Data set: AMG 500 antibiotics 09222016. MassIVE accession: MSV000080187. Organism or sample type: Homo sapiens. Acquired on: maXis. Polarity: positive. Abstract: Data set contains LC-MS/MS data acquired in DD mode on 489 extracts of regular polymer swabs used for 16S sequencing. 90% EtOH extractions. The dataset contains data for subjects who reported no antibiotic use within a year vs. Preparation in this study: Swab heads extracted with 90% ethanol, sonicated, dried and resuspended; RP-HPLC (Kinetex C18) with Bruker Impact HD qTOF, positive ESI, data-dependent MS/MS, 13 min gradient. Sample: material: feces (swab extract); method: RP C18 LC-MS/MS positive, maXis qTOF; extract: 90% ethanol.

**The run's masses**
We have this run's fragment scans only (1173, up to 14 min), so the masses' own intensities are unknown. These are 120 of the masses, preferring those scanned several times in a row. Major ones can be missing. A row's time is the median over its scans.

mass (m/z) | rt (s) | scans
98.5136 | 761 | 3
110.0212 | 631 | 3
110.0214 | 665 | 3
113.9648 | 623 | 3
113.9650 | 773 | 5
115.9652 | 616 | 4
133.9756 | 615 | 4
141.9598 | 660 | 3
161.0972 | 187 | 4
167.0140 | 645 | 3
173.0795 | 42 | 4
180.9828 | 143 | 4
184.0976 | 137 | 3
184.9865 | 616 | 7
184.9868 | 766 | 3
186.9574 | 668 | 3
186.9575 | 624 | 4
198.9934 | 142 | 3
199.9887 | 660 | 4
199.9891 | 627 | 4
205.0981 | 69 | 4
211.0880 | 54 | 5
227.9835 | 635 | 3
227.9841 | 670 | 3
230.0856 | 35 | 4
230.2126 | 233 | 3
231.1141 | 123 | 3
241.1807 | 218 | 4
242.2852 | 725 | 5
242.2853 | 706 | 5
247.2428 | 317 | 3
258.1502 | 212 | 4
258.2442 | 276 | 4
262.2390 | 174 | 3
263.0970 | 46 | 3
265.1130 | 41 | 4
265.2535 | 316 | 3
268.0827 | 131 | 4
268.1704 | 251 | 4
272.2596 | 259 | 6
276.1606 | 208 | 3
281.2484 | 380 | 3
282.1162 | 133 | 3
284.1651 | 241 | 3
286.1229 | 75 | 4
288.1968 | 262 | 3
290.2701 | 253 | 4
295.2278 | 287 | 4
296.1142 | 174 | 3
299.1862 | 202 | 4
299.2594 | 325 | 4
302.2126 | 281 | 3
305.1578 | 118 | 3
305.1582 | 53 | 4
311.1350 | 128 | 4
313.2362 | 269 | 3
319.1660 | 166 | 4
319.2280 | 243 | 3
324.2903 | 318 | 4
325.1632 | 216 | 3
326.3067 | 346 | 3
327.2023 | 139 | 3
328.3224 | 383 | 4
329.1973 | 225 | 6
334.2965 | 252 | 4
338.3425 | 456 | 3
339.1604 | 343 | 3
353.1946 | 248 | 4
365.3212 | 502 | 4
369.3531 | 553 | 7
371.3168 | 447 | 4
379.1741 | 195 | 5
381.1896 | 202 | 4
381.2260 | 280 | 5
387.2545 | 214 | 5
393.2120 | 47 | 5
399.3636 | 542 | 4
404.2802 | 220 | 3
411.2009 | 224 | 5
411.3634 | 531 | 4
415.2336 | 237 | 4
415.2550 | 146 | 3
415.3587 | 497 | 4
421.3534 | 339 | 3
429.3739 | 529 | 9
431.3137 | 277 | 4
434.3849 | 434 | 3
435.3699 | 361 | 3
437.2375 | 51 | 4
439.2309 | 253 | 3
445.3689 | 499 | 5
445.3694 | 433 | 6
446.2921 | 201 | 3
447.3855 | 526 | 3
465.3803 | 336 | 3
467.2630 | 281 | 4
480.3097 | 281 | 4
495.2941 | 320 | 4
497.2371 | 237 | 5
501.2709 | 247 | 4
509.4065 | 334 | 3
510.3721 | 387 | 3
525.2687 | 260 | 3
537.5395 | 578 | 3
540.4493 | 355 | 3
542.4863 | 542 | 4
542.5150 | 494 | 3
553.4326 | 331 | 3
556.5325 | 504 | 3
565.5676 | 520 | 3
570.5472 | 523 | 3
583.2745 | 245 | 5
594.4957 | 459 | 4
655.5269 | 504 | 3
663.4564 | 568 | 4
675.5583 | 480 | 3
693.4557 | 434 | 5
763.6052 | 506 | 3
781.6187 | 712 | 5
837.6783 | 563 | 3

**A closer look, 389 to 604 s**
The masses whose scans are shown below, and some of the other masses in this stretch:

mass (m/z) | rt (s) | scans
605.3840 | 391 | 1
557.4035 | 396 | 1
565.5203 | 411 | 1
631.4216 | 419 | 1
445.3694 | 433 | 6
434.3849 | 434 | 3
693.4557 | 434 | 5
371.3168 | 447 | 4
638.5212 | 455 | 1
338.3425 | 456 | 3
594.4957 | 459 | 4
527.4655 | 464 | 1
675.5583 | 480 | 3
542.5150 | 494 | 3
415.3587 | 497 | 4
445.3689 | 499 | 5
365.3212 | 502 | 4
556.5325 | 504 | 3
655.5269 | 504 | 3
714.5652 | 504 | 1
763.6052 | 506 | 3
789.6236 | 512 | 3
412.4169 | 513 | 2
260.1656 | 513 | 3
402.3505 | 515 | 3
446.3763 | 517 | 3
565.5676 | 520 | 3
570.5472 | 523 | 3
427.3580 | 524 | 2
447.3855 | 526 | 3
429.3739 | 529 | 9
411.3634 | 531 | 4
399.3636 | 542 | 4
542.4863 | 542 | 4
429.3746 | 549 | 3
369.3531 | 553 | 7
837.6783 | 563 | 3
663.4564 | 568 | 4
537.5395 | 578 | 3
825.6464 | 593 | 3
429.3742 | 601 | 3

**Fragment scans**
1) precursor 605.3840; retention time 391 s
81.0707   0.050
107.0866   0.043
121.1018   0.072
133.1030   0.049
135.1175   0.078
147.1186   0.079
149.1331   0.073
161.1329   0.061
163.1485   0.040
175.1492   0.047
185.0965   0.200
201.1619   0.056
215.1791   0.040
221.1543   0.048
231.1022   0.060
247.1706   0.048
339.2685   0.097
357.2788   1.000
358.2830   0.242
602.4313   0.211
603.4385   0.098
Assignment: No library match. No confident formula. Small ions: 161.1329 C12H17+, 149.1331 C11H17+, 135.1175 C10H15+, 121.1018 C9H13+.

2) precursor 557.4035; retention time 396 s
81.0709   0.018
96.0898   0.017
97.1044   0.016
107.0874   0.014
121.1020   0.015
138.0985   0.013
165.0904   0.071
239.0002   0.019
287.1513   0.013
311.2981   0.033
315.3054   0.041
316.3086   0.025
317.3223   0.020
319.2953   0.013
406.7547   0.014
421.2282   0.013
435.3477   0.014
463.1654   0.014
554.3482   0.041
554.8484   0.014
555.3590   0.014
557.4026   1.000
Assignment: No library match. No confident formula. Small ions: 121.1020 C9H13+, 81.0709 C6H9+.

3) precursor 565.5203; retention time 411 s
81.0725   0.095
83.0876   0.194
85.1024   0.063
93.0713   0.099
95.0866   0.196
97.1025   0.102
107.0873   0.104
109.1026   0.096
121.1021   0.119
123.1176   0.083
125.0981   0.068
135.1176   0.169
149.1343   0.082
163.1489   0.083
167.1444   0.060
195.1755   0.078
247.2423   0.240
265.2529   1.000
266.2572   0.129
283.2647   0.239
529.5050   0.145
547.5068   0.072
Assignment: Ion formula C36H69O4+; adduct and structure open. A better scan would help confirm this.

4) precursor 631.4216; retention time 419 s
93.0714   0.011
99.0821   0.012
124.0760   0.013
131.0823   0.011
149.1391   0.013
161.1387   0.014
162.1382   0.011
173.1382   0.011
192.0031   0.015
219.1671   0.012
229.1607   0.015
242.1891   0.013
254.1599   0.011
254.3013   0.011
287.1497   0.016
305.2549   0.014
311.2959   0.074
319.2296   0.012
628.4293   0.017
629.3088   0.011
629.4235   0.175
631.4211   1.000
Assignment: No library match. No confident formula. Small ions: 131.0823 C5H11N2O2+.

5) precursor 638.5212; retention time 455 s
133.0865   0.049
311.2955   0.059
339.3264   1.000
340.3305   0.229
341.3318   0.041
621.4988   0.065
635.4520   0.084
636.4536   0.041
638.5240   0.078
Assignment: Ion C34H72NO9+, likely [M+NH4]+ of C34H68O9; structure open.

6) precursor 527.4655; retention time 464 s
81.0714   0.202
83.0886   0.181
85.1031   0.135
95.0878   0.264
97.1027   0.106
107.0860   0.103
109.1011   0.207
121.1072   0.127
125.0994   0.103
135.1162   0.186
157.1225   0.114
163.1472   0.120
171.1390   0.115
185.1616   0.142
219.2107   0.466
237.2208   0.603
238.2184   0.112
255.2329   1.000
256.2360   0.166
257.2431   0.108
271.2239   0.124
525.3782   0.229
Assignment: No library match. No confident formula. Small ions: 171.1390 C10H19O2+, 107.0860 C8H11+.

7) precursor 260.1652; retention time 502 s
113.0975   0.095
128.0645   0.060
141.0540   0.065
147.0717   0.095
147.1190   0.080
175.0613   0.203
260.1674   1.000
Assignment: Best ion formula, uncertain: C16H22NO2+.

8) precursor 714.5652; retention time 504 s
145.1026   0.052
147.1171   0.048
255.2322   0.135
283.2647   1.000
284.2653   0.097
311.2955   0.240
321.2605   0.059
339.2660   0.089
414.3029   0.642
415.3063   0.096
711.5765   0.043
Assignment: Ion C44H76NO6+, likely [M+H]+ of C44H75NO6; structure open. A better scan would help confirm this. Confidence 0.71.
Peak assignments:
- 145.1026 = C11H13+
- 147.1171 = C11H15+
- 283.2647 = C18H35O2+
- 311.2955 = C20H39O2+
- 321.2605 = C24H33+
- 414.3029 = C26H40NO3+

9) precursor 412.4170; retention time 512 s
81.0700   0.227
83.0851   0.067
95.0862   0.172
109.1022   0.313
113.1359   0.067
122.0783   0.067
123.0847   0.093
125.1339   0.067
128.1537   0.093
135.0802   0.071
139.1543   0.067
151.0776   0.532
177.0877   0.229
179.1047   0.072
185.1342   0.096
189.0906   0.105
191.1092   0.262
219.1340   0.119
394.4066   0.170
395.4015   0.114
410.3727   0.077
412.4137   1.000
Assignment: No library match. No confident formula. Small ions: 125.1339 C9H17+, 109.1022 C8H13+, 95.0862 C7H11+, 81.0700 C6H9+.

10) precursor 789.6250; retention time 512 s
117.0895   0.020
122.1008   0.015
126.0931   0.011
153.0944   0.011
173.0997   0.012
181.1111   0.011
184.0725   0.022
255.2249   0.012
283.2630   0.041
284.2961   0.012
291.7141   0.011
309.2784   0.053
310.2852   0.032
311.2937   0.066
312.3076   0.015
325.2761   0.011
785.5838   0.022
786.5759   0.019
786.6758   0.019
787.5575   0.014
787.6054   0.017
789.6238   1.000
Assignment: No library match. No confident formula.

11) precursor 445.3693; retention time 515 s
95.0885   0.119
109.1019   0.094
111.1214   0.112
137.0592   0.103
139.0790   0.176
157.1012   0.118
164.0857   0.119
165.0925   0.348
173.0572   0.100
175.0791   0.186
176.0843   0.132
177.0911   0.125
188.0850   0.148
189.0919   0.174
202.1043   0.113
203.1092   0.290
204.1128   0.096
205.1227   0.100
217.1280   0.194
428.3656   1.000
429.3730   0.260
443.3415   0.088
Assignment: Ion formula C29H49O3+; adduct and structure open. A better scan would help confirm this.

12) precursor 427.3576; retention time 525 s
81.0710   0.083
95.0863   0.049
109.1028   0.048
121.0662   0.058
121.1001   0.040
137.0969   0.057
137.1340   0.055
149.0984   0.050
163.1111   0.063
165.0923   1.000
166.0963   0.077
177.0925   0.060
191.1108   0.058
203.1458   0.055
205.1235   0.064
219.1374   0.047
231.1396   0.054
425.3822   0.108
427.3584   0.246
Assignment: Ion formula C29H47O2+; adduct and structure open. Confidence 0.94. Class: Prenol lipids.
Structure candidates for C29H46O2 [M+H]+, most likely first:
- CC(C)=CCCC(C)=CCCC(C)CCCC1(C)CCc2c(C)c(O)c(C)c(C)c2O1, p=0.28
- not listed, p=0.72
Peak assignments:
- 81.0710 = C6H9+
- 95.0863 = C7H11+
- 109.1028 = C8H13+
- 121.0662 = C8H9O+
- 137.0969 = C9H13O+
- 137.1340 = C10H17+
- 165.0923 = C10H13O2+
- 177.0925 = C11H13O2+
- 205.1235 = C13H17O2+
- 231.1396 = C15H19O2+ (C14H28 lost)
- 427.3584 = C29H47O2+ precursor

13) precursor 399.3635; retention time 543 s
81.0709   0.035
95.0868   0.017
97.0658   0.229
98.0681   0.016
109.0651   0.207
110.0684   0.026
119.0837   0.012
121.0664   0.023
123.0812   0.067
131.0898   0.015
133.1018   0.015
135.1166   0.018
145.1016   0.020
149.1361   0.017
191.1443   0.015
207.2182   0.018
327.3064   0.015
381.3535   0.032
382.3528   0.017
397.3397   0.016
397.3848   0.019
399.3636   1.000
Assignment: Ion formula C28H47O+; adduct and structure open. Confidence 1.00. Class: Steroids and steroid derivatives.
Peak assignments:
- 81.0709 = C6H9+
- 95.0868 = C7H11+
- 97.0658 = C6H9O+
- 109.0651 = C7H9O+
- 121.0664 = C8H9O+
- 123.0812 = C8H11O+
- 133.1018 = C10H13+
- 145.1016 = C11H13+
- 191.1443 = C13H19O+
- 327.3064 = C24H39+ (C4H8O lost)
- 381.3535 = C28H45+ (H2O lost)
- 399.3636 = C28H47O+ precursor

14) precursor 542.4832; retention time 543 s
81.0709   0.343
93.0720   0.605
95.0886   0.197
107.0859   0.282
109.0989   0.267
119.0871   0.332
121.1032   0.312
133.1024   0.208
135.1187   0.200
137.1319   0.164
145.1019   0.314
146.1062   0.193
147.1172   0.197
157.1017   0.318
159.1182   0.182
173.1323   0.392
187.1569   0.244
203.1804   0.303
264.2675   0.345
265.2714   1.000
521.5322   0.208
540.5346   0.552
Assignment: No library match. No confident formula. Small ions: 159.1182 C12H15+, 157.1017 C12H13+, 145.1019 C11H13+, 133.1024 C10H13+, 107.0859 C8H11+, 81.0709 C6H9+.

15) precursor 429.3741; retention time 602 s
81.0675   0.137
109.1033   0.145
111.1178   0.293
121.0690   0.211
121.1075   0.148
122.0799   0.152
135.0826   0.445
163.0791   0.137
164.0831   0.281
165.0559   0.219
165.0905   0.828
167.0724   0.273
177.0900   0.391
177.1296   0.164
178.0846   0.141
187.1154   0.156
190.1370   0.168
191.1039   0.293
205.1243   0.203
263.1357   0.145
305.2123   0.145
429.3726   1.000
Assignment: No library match. No confident formula. Small ions: 111.1178 C8H15+.

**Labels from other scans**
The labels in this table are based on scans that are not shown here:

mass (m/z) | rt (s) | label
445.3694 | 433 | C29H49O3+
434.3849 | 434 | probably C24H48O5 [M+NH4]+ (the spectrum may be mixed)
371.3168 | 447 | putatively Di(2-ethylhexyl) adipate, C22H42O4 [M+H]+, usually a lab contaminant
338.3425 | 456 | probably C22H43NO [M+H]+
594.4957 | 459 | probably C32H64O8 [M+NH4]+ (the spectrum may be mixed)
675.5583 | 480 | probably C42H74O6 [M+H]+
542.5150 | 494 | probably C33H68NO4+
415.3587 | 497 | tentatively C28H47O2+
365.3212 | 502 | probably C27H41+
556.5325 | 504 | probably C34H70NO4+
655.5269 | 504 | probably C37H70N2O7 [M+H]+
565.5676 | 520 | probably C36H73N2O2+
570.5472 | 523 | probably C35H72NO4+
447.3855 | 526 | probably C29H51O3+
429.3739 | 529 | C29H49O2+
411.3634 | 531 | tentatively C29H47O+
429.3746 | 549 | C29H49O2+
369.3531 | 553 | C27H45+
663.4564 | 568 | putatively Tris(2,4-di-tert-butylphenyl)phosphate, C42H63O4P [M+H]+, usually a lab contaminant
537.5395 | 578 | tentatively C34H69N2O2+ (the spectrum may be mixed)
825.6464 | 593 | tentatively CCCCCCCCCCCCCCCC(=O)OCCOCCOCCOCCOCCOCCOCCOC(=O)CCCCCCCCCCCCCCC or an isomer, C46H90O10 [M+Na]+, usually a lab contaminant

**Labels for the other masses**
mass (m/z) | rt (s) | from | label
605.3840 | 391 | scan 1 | unlabelled
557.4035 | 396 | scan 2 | unlabelled
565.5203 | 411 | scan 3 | probably C36H69O4+
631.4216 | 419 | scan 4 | unlabelled
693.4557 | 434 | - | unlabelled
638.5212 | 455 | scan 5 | probably C34H68O9 [M+NH4]+
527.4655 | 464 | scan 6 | unlabelled
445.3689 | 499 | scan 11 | probably C29H49O3+
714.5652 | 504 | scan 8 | probably C44H75NO6 [M+H]+
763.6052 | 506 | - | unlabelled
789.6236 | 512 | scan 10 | unlabelled
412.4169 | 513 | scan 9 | unlabelled
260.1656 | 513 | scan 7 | tentatively C16H22NO2+
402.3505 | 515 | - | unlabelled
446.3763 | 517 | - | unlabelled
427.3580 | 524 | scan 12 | C29H47O2+
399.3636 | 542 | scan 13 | C28H47O+
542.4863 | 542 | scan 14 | unlabelled
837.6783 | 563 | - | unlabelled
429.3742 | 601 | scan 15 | unlabelled